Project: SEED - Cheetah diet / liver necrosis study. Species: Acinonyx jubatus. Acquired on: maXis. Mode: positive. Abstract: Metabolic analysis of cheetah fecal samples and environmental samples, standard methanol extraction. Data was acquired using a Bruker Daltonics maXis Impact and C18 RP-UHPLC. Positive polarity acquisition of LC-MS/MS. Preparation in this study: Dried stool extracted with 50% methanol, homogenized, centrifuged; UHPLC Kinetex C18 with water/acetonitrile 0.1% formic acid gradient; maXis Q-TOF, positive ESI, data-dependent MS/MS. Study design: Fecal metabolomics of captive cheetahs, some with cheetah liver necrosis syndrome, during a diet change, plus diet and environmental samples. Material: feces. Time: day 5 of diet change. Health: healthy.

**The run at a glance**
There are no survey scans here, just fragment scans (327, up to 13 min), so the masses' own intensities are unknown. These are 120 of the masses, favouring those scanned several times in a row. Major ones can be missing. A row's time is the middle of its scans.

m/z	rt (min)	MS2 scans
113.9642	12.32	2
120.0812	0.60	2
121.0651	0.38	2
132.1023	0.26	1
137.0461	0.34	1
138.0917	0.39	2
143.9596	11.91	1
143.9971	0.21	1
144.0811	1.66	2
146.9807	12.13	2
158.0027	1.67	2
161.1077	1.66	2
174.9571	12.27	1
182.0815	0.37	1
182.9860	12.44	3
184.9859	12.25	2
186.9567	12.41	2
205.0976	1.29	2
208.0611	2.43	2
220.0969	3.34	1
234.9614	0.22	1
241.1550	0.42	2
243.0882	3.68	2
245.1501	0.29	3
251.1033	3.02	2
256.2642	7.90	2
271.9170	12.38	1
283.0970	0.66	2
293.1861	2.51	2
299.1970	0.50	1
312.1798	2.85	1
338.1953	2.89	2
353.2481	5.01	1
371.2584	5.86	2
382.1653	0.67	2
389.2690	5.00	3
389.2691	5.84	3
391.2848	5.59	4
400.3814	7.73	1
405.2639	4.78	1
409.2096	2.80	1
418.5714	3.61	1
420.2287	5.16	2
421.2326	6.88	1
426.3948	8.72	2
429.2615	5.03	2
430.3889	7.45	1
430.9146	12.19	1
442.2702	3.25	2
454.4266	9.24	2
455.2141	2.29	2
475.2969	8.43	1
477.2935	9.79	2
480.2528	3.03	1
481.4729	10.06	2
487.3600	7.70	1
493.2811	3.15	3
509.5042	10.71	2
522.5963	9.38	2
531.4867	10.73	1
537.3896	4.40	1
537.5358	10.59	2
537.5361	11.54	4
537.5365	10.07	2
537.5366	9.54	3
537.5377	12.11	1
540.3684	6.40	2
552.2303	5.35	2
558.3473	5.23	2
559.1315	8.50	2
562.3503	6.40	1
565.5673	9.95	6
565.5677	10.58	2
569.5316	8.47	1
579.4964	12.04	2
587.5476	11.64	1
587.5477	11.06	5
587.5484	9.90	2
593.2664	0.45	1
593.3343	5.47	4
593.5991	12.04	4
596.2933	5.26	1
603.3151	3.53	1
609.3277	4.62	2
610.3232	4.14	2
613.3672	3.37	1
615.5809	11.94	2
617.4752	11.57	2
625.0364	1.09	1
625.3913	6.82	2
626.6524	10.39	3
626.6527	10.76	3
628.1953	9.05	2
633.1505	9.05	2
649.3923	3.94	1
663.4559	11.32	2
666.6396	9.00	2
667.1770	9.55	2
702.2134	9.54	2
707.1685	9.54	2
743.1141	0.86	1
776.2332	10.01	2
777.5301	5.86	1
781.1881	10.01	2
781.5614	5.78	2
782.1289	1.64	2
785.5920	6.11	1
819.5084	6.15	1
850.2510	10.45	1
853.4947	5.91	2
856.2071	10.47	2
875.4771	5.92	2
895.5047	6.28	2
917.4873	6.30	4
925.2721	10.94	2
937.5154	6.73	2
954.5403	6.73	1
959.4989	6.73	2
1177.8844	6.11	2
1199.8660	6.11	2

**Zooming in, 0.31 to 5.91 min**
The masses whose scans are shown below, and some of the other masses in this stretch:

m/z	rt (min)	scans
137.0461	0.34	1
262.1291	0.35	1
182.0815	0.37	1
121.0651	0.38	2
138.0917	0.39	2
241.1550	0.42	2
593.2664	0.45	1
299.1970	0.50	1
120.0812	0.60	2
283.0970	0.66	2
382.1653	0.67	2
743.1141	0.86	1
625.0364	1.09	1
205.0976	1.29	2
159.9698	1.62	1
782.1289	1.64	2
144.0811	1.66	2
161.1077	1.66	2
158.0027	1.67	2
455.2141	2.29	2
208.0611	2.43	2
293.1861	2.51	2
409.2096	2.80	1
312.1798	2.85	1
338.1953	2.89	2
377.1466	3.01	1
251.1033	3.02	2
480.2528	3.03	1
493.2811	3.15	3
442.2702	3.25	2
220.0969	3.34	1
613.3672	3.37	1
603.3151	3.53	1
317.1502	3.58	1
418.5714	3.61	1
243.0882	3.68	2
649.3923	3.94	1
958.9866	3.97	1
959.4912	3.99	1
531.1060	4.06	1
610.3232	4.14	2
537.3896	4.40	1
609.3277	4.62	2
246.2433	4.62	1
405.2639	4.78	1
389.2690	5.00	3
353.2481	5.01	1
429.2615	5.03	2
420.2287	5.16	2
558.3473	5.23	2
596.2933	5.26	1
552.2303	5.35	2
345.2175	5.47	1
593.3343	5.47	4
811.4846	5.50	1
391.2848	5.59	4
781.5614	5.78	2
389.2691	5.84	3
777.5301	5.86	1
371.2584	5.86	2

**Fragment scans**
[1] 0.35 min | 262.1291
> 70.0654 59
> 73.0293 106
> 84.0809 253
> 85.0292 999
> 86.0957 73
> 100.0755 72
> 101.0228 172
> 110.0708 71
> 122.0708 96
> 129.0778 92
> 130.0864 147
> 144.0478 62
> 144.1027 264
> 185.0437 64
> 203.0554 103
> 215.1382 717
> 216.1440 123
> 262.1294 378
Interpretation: Fragments are those of a acylcarnitine. Mass fits CAR 4:1;O2, C11H19NO6, as [M+H]+. The places of the oxygens and of any double bond are not determined.
Peak assignments:
70.0654 = C4H8N+ loss of C7H12O6
73.0293 = C3H5O2+ loss of C8H15NO4
84.0809 = C5H10N+ loss of C6H10O6
85.0292 = C4H5O2+ loss of C7H15NO4
86.0957 = C5H12N+ loss of C6H8O6
100.0755 = C5H10NO+ loss of C6H10O5
101.0228 = C4H5O3+ loss of C7H15NO3
130.0864 = C6H12NO2+ loss of C5H8O4
144.1027 = C7H14NO2+ loss of C4H6O4
203.0554 = C8H11O6+ loss of C3H9N
262.1294 = C11H20NO6+ precursor

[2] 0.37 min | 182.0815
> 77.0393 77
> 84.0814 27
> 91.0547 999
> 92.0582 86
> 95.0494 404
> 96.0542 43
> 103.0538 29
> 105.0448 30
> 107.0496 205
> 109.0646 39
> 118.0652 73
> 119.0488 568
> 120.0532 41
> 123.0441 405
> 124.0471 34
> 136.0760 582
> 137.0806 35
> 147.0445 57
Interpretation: [M+H]+, C9H11NO3, NC(Cc1ccc(O)cc1)C(=O)O, Tyrosine [level 2] Isomers are not excluded. Class: Organic acids and derivatives / Carboxylic acids and derivatives.
Peak assignments:
77.0393 = C6H5+ phenyl
91.0547 = C7H7+ benzyl/tropylium
95.0494 = C6H7O+ (*c1ccc(O)cc1)
103.0538 = C8H7+ loss of CH5NO3
107.0496 = C7H7O+ hydroxybenzyl
109.0646 = C7H9O+ (*Cc1ccc(O)cc1)
118.0652 = C8H8N+ loss of CH2O2 + H2O
119.0488 = C8H7O+ loss of CH5NO2
123.0441 = C7H7O2+ loss of C2H5NO
136.0760 = C8H10NO+ tyrosine immonium
147.0445 = C9H7O2+ loss of H2O + NH3

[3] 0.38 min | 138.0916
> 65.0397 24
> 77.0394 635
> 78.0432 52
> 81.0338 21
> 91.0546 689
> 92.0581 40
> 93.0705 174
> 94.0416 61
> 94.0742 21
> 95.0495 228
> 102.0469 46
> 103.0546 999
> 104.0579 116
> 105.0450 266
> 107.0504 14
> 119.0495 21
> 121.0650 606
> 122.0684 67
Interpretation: C8H11NO, seen as [M+H]+. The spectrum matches Tyramine, NCCc1ccc(O)cc1 (MSI level 2). Ambiguous: m-Tyramine (NCCc1cccc(O)c1) fits too. Belongs to Benzene and substituted derivatives.
Peak assignments:
77.0394 = C6H5+ loss of C2H7NO
91.0546 = C7H7+ loss of CH5NO
93.0705 = C7H9+ loss of CH3NO
95.0495 = C6H7O+ loss of C2H5N
103.0546 = C8H7+ loss of H2O + NH3
121.0650 = C8H9O+ loss of NH3

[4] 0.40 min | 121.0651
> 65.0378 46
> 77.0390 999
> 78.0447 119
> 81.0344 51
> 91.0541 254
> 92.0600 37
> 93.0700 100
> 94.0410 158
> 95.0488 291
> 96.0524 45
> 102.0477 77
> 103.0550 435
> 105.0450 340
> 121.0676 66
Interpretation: Comes out with scan 3, and the two masses fit one molecule, C8H11NO, as [M+H]+ there and [M+H-NH3]+ here. That would make the ion C8H9O+.
Peak assignments:
65.0378 = C5H5+ loss of C3H4O
77.0390 = C6H5+ loss of C2H4O
81.0344 = C5H5O+ loss of C3H4
91.0541 = C7H7+ loss of CH2O
93.0700 = C7H9+ loss of CO
94.0410 = C6H6O+•
95.0488 = C6H7O+ loss of C2H2
103.0550 = C8H7+ loss of H2O

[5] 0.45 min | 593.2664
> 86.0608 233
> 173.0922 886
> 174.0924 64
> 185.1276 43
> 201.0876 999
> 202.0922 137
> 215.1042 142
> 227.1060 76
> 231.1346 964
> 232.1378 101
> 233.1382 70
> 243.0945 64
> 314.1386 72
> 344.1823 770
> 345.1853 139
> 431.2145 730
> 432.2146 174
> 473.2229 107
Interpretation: Likely formula C24H40N4O13 ([M+H]+, ion C24H41N4O13+). (p = 0.93). Likely class: Carboxylic acids and derivatives.
Structure candidates for C24H40N4O13 [M+H]+, most likely first:
CC(C)C(NC(=O)C1CC(O)CN1C(=O)C1CC(O)CN1C(=O)C(N)COC1OC(CO)C(O)C(O)C1O)C(=O)O (in silico), p=14%
not listed, p=86%
Peak assignments:
86.0608 = C4H8NO+
173.0922 = C7H13N2O3+
174.0924 = C11H12NO+
201.0876 = C8H13N2O4+
215.1042 = C9H15N2O4+
231.1346 = C10H19N2O4+
243.0945 = C5H15N4O7+
314.1386 = C18H20NO4+
344.1823 = C15H26N3O6+
431.2145 = C18H31N4O8+ loss of C6H10O5
432.2146 = C22H30N3O6+

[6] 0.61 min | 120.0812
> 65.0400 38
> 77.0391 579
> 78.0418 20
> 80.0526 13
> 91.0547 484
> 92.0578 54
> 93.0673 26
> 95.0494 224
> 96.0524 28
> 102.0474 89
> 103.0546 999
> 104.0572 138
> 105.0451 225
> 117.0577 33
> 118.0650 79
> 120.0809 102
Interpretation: Ion formula C8H10N+; adduct and structure open. (p = 1.00).
Peak assignments:
77.0391 = C6H5+ loss of C2H5N
91.0547 = C7H7+ loss of CH3N
103.0546 = C8H7+ loss of NH3
120.0809 = C8H10N+ precursor

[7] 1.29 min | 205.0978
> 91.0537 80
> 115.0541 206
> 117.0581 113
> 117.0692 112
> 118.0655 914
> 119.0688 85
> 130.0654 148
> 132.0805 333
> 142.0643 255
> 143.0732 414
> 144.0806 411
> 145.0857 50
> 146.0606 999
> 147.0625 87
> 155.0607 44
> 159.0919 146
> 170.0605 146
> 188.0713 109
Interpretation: [M+H]+ of Tryptophan (C11H12N2O2); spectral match. c1ccc2[nH]cc(CC(N)C(=O)O)c2c1 Stereochemistry is not determined. (Organoheterocyclic compounds / Indoles and derivatives).
Peak assignments:
91.0537 = C7H7+ loss of C4H6N2O2
115.0541 = C9H7+ loss of C2H6N2O2
117.0581 = C8H7N+•
117.0692 = C9H9+ loss of C2H4N2O2
118.0655 = C8H8N+ (*c1c[nH]c2ccccc12)
130.0654 = C9H8N+ indolylmethyl (quinolinium)
132.0805 = C9H10N+ (*Cc1c[nH]c2ccccc12)
143.0732 = C10H9N+•
144.0806 = C10H10N+ loss of CH3NO2
146.0606 = C9H8NO+ loss of C2H5NO
159.0919 = C10H11N2+ tryptophan immonium
170.0605 = C11H8NO+ loss of H2O + NH3
188.0713 = C11H10NO2+ loss of NH3

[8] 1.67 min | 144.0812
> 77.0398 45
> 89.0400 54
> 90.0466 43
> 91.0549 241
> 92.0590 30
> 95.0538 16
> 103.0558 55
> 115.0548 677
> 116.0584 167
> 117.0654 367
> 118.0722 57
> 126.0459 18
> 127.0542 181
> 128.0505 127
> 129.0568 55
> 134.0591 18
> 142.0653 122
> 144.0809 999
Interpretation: Ion formula C10H10N+; adduct and structure open. (p = 1.00). Likely class: Indoles and derivatives.
Peak assignments:
77.0398 = C6H5+ loss of C4H5N
91.0549 = C7H7+ loss of C3H3N
115.0548 = C9H7+ loss of CH3N
127.0542 = C10H7+ loss of NH3
128.0505 = C9H6N+ loss of CH4
144.0809 = C10H10N+ precursor

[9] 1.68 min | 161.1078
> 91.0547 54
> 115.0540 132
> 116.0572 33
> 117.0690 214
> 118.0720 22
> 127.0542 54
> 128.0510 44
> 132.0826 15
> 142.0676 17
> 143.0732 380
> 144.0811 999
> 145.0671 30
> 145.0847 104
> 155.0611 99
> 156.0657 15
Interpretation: [M+H]+ of C10H12N2, probably Tryptamine, NCCc1c[nH]c2ccccc12. (p = 0.83). Likely class: Indoles and derivatives.
Structure candidates for C10H12N2 [M+H]+, most likely first:
Tryptamine, NCCc1c[nH]c2ccccc12, p=83%
not listed, p=17%
Peak assignments:
91.0547 = C7H7+ loss of C3H6N2
115.0540 = C9H7+ loss of CH6N2
143.0732 = C10H9N+•
144.0811 = C10H10N+ loss of NH3

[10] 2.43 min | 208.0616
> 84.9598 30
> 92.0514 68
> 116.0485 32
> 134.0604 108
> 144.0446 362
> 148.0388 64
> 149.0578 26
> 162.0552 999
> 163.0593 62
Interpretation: Likely formula C10H9NO4 ([M+H]+, ion C10H10NO4+). (p = 0.99). Likely class: Indoles and derivatives.
Structure candidates for C10H9NO4 [M+H]+, most likely first:
2-(7-hydroxy-2-oxo-1,3-dihydroindol-3-yl)acetic acid, O=C(O)CC1C(=O)Nc2c(O)cccc21, p=14%
2-(6-hydroxy-2-oxo-1,3-dihydroindol-3-yl)acetic acid, O=C(O)CC1C(=O)Nc2cc(O)ccc21, p=5%
2-(5-hydroxy-2-oxo-1,3-dihydroindol-3-yl)acetic acid, O=C(O)CC1C(=O)Nc2ccc(O)cc21 (in silico), p=3%
not listed, p=78%
Peak assignments:
134.0604 = C8H8NO+ loss of C2H2O3
144.0446 = C9H6NO+ loss of CH2O2 + H2O
148.0388 = C8H6NO2+ loss of C2H4O2
162.0552 = C9H8NO2+ loss of CH2O2

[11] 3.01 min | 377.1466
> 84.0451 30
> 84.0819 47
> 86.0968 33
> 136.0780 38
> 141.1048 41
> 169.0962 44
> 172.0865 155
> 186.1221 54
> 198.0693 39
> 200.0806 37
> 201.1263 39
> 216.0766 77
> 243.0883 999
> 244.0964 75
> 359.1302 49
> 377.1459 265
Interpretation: [M+H]+ of C17H20N4O6. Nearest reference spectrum Riboflavin, Cc1cc2nc3c(=O)[nH]c(=O)nc-3n(CC(O)C(O)C(O)CO)c2cc1C; the fit is partial, so an isomer is as likely. Compound class: Organoheterocyclic compounds > Pteridines and derivatives.
Peak assignments:
172.0865 = C10H10N3+
243.0883 = C12H11N4O2+ loss of C5H10O4
377.1459 = C17H21N4O6+ precursor

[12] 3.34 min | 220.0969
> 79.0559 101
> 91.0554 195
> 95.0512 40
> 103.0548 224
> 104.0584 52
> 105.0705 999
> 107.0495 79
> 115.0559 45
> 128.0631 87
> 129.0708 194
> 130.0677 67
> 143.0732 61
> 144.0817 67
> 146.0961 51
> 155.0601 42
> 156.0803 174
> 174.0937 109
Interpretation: Ion formula C12H14NO3+; adduct and structure open. (p = 0.99). Likely class: Carboxylic acids and derivatives.
Peak assignments:
91.0554 = C7H7+ loss of C5H7NO3
103.0548 = C8H7+ loss of C4H7NO3
105.0705 = C8H9+ loss of C4H5NO3
107.0495 = C7H7O+ loss of C5H7NO2
129.0708 = C10H9+ loss of C2H5NO3
144.0817 = C10H10N+ loss of C2H4O3
146.0961 = C10H12N+ loss of C2H2O3
156.0803 = C11H10N+ loss of CH2O2 + H2O

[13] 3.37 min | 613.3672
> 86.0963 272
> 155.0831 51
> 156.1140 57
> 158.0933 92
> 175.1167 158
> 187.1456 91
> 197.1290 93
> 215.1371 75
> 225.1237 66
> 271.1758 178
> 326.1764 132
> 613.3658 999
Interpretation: Ion formula C27H49N8O8+; adduct and structure open. (p = 0.92).
Peak assignments:
86.0963 = C5H12N+
156.1140 = C7H14N3O+
158.0933 = C6H12N3O2+
197.1290 = C10H17N2O2+
225.1237 = C11H17N2O3+
326.1764 = C20H24NO3+
613.3658 = C27H49N8O8+ precursor

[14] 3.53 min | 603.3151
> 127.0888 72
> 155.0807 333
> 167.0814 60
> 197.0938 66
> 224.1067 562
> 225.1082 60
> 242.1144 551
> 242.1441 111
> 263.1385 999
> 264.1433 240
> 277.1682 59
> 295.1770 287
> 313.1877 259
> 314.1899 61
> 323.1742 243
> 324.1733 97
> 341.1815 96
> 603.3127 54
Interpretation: Likely formula C29H42N6O8 ([M+H]+, ion C29H43N6O8+). (p = 0.93). Likely class: Polypeptides.
Structure candidates for C29H42N6O8 [M+H]+, most likely first:
CC(C)C(NC(=O)C(CO)NC(=O)C1CCCN1C(=O)CN)C(=O)N1CCCC1C(=O)NC(Cc1ccccc1)C(=O)O (in silico), p=18%
not listed, p=82%
Peak assignments:
155.0807 = C5H9N5O+•
167.0814 = C8H11N2O2+
224.1067 = C15H14NO+
242.1144 = C10H16N3O4+
341.1815 = C15H25N4O5+
603.3127 = C29H43N6O8+ precursor

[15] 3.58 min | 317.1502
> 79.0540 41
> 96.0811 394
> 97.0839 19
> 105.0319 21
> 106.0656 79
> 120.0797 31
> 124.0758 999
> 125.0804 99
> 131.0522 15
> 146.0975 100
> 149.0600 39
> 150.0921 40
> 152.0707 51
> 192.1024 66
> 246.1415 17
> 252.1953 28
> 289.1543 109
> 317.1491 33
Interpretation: Likely formula C17H20N2O4 ([M+H]+, ion C17H21N2O4+). (p = 0.93). Likely class: Carboxylic acids and derivatives.
Peak assignments:
79.0540 = C6H7+
96.0811 = C6H10N+
106.0656 = C7H8N+
124.0758 = C7H10NO+ loss of C10H11NO3
146.0975 = C10H12N+ loss of C7H9NO4
150.0921 = C9H12NO+ loss of C8H9NO3
152.0707 = C8H10NO2+ loss of C9H11NO2
192.1024 = C11H14NO2+ loss of C6H7NO2
289.1543 = C16H21N2O3+ loss of CO
317.1491 = C17H21N2O4+ precursor

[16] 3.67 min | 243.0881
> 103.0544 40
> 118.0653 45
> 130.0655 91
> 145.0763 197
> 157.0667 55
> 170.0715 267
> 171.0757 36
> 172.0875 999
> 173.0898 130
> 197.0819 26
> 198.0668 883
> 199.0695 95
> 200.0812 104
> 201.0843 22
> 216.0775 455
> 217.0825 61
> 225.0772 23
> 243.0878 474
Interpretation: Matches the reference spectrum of lumichrome. Formula C12H10N4O2, ion [M+H]+, structure Cc1cc2nc3[nH]c(=O)[nH]c(=O)c3nc2cc1C. Isomers are not excluded. Belongs to Organoheterocyclic compounds / Pteridines and derivatives.
Peak assignments:
103.0544 = C8H7+ loss of C4H4N4O2
118.0653 = C8H8N+ loss of C4H3N3O2
130.0655 = C9H8N+ loss of C3H3N3O2
145.0763 = C9H9N2+ loss of C3H2N2O2
170.0715 = C10H8N3+ loss of C2H3NO2
172.0875 = C10H10N3+ loss of C2HNO2
197.0819 = C11H9N4+ loss of CH2O2
198.0668 = C11H8N3O+ loss of CH3NO
216.0775 = C11H10N3O2+ loss of HCN
243.0878 = C12H11N4O2+ precursor

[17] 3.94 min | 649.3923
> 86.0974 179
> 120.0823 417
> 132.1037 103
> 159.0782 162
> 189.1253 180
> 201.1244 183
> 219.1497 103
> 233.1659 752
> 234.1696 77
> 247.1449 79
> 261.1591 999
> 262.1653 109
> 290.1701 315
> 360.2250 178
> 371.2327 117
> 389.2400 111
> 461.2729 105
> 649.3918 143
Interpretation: Likely formula C32H52N6O8 ([M+H]+, ion C32H53N6O8+). (p = 0.98). Likely class: Polypeptides.
Peak assignments:
86.0974 = C5H12N+
201.1244 = C9H17N2O3+
219.1497 = C13H19N2O+
233.1659 = C14H21N2O+
247.1449 = C14H19N2O2+
360.2250 = C15H30N5O5+
371.2327 = C22H31N2O3+
389.2400 = C17H33N4O6+
461.2729 = C19H37N6O7+ loss of C13H16O
649.3918 = C32H53N6O8+ precursor

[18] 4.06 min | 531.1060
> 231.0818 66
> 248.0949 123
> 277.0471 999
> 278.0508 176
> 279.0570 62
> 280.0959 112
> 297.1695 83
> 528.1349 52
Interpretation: Ion formula C30H20NaO8+; adduct and structure open. (p = 0.95).
Peak assignments:
231.0818 = C17H11O+
277.0471 = C15H10NaO4+

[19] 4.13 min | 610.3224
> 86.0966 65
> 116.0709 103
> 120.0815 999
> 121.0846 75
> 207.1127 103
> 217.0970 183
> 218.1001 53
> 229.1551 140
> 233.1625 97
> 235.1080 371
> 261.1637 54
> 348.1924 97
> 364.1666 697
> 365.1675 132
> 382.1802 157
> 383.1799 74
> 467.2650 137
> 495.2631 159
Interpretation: Likely formula C32H43N5O7 ([M+H]+, ion C32H44N5O7+). (p = 1.00). Likely class: Polypeptides.
Structure candidates for C32H43N5O7 [M+H]+, most likely first:
CC(C)CC(NC(=O)C(Cc1ccccc1)NC(=O)C(CO)NC(=O)C(N)Cc1ccccc1)C(=O)N1CCCC1C(=O)O (in silico), p=14%
CCC(C)C(NC(=O)C(Cc1ccccc1)NC(=O)C(CO)NC(=O)C(N)Cc1ccccc1)C(=O)N1CCCC1C(=O)O (in silico), p=10%
not listed, p=76%
Peak assignments:
86.0966 = C5H12N+
116.0709 = C5H10NO2+
120.0815 = C8H10N+
207.1127 = C11H15N2O2+
217.0970 = C12H13N2O2+
229.1551 = C11H21N2O3+
235.1080 = C12H15N2O3+
261.1637 = C20H21+
348.1924 = C18H26N3O4+
364.1666 = C21H22N3O3+
382.1802 = C23H26O5+•
467.2650 = C26H35N4O4+ loss of C6H9NO3

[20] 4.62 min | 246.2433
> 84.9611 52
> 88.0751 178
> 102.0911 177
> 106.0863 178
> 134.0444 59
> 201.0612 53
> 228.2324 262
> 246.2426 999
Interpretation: Ion formula C14H32NO2+; adduct and structure open. (p = 1.00).
Peak assignments:
228.2324 = C14H30NO+ loss of H2O
246.2426 = C14H32NO2+ precursor

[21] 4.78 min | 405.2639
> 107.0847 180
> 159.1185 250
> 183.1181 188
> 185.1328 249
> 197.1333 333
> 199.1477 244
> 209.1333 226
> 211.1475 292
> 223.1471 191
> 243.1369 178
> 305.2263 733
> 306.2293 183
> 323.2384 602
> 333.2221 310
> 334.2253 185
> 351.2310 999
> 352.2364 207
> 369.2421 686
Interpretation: C24H36O5, seen as [M+H]+. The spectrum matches 3a-7,12-diketo-cholanic-acid, CC12CCC(O)CC1CC(=O)C1C2CC(=O)C2(C)C(C(C)CCC(=O)O)CCC12 (MSI level 2). A positional isomer or stereoisomer could give the same spectrum. Compound class: Steroids and steroid derivatives.
Peak assignments:
183.1181 = C14H15+
185.1328 = C14H17+
197.1333 = C15H17+
199.1477 = C15H19+
209.1333 = C16H17+
305.2263 = C23H29+
323.2384 = C23H31O+
333.2221 = C24H29O+
351.2310 = C24H31O2+ loss of 3 H2O
369.2421 = C24H33O3+ loss of 2 H2O

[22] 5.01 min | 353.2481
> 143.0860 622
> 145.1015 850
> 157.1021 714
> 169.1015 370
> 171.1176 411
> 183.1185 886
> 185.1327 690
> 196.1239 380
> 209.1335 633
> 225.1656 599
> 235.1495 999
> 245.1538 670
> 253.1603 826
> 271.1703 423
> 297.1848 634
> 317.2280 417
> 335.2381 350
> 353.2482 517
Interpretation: Ion formula C24H33O2+; adduct and structure open. (p = 1.00). Likely class: Steroids and steroid derivatives. Possibly formed in the source.
Peak assignments:
143.0860 = C11H11+
145.1015 = C11H13+
157.1021 = C12H13+ loss of C12H20O2
169.1015 = C13H13+ loss of C11H20O2
171.1176 = C13H15+ loss of C11H18O2
185.1327 = C14H17+ loss of C10H16O2
209.1335 = C16H17+ loss of C8H16O2
235.1495 = C18H19+ loss of C6H14O2
245.1538 = C16H21O2+ loss of C8H12
253.1603 = C18H21O+ loss of C6H12O
271.1703 = C18H23O2+ loss of C6H10
297.1848 = C20H25O2+ loss of C4H8
317.2280 = C24H29+ loss of 2 H2O
335.2381 = C24H31O+ loss of H2O
353.2482 = C24H33O2+ precursor

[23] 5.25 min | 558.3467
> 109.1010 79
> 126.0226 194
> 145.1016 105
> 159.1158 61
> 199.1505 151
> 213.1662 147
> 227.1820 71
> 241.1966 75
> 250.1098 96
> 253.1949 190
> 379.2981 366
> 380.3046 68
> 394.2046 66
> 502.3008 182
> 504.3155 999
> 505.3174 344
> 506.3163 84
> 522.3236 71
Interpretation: Likely formula C29H51NO7S ([M+H]+, ion C29H52NO7S+). (p = 0.90). Likely class: Steroids and steroid derivatives.
Structure candidates for C29H51NO7S [M+H]+, most likely first:
CC(CCCC(C)C1CCC2C3C(O)CC4CC(O)CCC4(C)C3CC(O)C12C)C(=O)NCCS(=O)(=O)O, p=44%
not listed, p=56%
Peak assignments:
109.1010 = C8H13+
126.0226 = C2H8NO3S+
145.1016 = C11H13+
241.1966 = C18H25+
253.1949 = C19H25+
504.3155 = C29H46NO4S+ loss of 3 H2O
506.3163 = C25H48NO7S+ loss of C4H4
522.3236 = C29H48NO5S+ loss of 2 H2O

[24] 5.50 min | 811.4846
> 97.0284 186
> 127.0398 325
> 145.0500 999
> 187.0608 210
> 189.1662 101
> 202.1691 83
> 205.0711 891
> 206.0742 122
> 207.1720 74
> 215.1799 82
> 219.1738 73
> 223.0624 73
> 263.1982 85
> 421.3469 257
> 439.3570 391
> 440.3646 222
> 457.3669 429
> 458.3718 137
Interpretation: Likely formula C43H70O14 ([M+H]+, ion C43H71O14+). (p = 0.93). Likely class: Prenol lipids.
Peak assignments:
97.0284 = C5H5O2+
127.0398 = C6H7O3+
145.0500 = C6H9O4+
187.0608 = C8H11O5+
205.0711 = C8H13O6+
215.1799 = C16H23+
219.1738 = C15H23O+
421.3469 = C30H45O+
439.3570 = C30H47O2+
440.3646 = C30H48O2+•
457.3669 = C30H49O3+

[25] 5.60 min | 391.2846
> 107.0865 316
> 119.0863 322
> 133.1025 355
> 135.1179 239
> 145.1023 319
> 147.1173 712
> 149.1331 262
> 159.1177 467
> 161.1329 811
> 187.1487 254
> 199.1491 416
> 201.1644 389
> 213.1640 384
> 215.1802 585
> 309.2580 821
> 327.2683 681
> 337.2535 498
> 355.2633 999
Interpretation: [M+H]+ of 12-Ketolithocholic acid (C24H38O4); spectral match. C12(C)CCC(O)CC1CCC1C2CC(=O)C2(C)C(C(C)CCC(=O)O)CCC12 Isomers are not excluded. Class: Steroids and steroid derivatives.
Peak assignments:
107.0865 = C8H11+
119.0863 = C9H11+
133.1025 = C10H13+
135.1179 = C10H15+
145.1023 = C11H13+
147.1173 = C11H15+
149.1331 = C11H17+
159.1177 = C12H15+
161.1329 = C12H17+
187.1487 = C14H19+
199.1491 = C15H19+ loss of C9H20O4
201.1644 = C15H21+ loss of C9H18O4
213.1640 = C16H21+ loss of C8H18O4
215.1802 = C16H23+ loss of C8H16O4
309.2580 = C23H33+
327.2683 = C23H35O+ loss of CH2O2 + H2O
337.2535 = C24H33O+ loss of 3 H2O
355.2633 = C24H35O2+ loss of 2 H2O

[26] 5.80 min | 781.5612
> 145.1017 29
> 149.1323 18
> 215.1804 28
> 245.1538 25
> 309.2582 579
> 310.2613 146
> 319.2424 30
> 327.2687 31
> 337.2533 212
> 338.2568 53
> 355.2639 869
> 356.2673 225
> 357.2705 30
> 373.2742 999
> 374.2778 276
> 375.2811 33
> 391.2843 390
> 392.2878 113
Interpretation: Ion formula C48H77O8+; adduct and structure open. (p = 1.00). Likely class: Steroids and steroid derivatives.
Peak assignments:
309.2582 = C23H33+
337.2533 = C24H33O+
355.2639 = C24H35O2+
373.2742 = C24H37O3+
391.2843 = C24H39O4+

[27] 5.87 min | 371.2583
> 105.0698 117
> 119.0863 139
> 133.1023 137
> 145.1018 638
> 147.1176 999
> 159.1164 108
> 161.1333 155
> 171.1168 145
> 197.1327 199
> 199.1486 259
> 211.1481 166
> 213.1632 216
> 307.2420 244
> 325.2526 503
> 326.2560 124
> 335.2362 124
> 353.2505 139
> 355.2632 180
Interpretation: Ion formula C24H35O3+; adduct and structure open. (p = 1.00). Likely class: Steroids and steroid derivatives.
Peak assignments:
105.0698 = C8H9+
119.0863 = C9H11+
133.1023 = C10H13+
145.1018 = C11H13+
147.1176 = C11H15+
159.1164 = C12H15+
161.1333 = C12H17+
171.1168 = C13H15+
197.1327 = C15H17+ loss of C9H18O3
199.1486 = C15H19+ loss of C9H16O3
211.1481 = C16H19+ loss of C8H16O3
213.1632 = C16H21+ loss of C8H14O3
307.2420 = C23H31+ loss of CH2O2 + H2O
325.2526 = C23H33O+ loss of CH2O2
335.2362 = C24H31O+ loss of 2 H2O

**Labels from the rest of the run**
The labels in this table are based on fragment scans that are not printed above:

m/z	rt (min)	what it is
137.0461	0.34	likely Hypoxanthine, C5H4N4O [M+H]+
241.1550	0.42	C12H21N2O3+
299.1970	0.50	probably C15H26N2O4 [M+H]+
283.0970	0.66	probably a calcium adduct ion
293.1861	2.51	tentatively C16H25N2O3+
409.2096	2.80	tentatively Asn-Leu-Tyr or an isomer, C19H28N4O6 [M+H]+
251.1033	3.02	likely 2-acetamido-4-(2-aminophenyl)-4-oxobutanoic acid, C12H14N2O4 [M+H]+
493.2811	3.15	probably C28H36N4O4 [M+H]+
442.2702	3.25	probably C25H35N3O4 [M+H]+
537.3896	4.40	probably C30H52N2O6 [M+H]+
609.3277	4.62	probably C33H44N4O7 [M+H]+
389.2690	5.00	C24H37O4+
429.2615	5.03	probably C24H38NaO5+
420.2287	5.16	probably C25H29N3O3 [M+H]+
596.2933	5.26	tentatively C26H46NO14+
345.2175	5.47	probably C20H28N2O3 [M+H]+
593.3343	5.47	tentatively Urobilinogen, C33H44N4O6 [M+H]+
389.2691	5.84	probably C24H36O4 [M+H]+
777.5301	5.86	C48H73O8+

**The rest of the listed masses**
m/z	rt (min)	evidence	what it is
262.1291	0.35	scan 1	CAR 4:1;O2, C11H19NO6 [M+H]+
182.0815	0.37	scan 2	putatively Tyrosine, C9H11NO3 [M+H]+
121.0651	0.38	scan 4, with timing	probably [M+H-NH3]+ of the molecule that gives 138.0917 (putatively Tyramine or an isomer)
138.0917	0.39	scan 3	putatively Tyramine or an isomer, C8H11NO [M+H]+
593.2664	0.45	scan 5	probably C24H40N4O13 [M+H]+
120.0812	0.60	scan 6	C8H10N+
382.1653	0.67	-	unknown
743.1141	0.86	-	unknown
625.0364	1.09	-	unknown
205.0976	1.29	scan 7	putatively Tryptophan, C11H12N2O2 [M+H]+
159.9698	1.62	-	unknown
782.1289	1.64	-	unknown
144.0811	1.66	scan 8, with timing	probably [M+H-NH3]+ of the molecule that gives 161.1077 (likely Tryptamine)
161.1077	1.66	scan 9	likely Tryptamine, C10H12N2 [M+H]+
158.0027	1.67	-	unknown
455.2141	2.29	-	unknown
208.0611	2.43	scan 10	probably C10H9NO4 [M+H]+
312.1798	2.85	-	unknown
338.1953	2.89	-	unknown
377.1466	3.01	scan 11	tentatively Riboflavin or an isomer, C17H20N4O6 [M+H]+
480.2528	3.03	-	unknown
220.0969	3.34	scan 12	C12H14NO3+
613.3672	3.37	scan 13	C27H49N8O8+
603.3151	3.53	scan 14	probably C29H42N6O8 [M+H]+
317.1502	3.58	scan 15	probably C17H20N2O4 [M+H]+
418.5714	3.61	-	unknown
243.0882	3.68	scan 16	putatively lumichrome, C12H10N4O2 [M+H]+
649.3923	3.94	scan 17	probably C32H52N6O8 [M+H]+
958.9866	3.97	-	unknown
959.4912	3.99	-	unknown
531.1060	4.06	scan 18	C30H20NaO8+
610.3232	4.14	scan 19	probably C32H43N5O7 [M+H]+
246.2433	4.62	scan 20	C14H32NO2+
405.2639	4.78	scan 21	putatively 3a-7,12-diketo-cholanic-acid, C24H36O5 [M+H]+
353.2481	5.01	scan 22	C24H33O2+
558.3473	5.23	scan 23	probably C29H51NO7S [M+H]+
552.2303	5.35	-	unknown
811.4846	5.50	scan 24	probably C43H70O14 [M+H]+
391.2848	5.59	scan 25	putatively 12-Ketolithocholic acid, C24H38O4 [M+H]+
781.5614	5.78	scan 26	C48H77O8+
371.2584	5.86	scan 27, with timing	probably [M+H-H2O]+ of the molecule that gives 389.2691 (C24H36O4)

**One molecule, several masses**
- At 0.39 min, 2 masses probably come from one molecule, putatively Tyramine or an isomer (C8H11NO): 138.0917 [M+H]+ and 121.0651 [M+H-NH3]+.
- At 1.66 min, 2 masses probably come from one molecule, likely Tryptamine (C10H12N2): 161.1077 [M+H]+ and 144.0811 [M+H-NH3]+.
- At 5.84 min, 2 masses probably come from one molecule, C24H36O4: 389.2691 [M+H]+ and 371.2584 [M+H-H2O]+.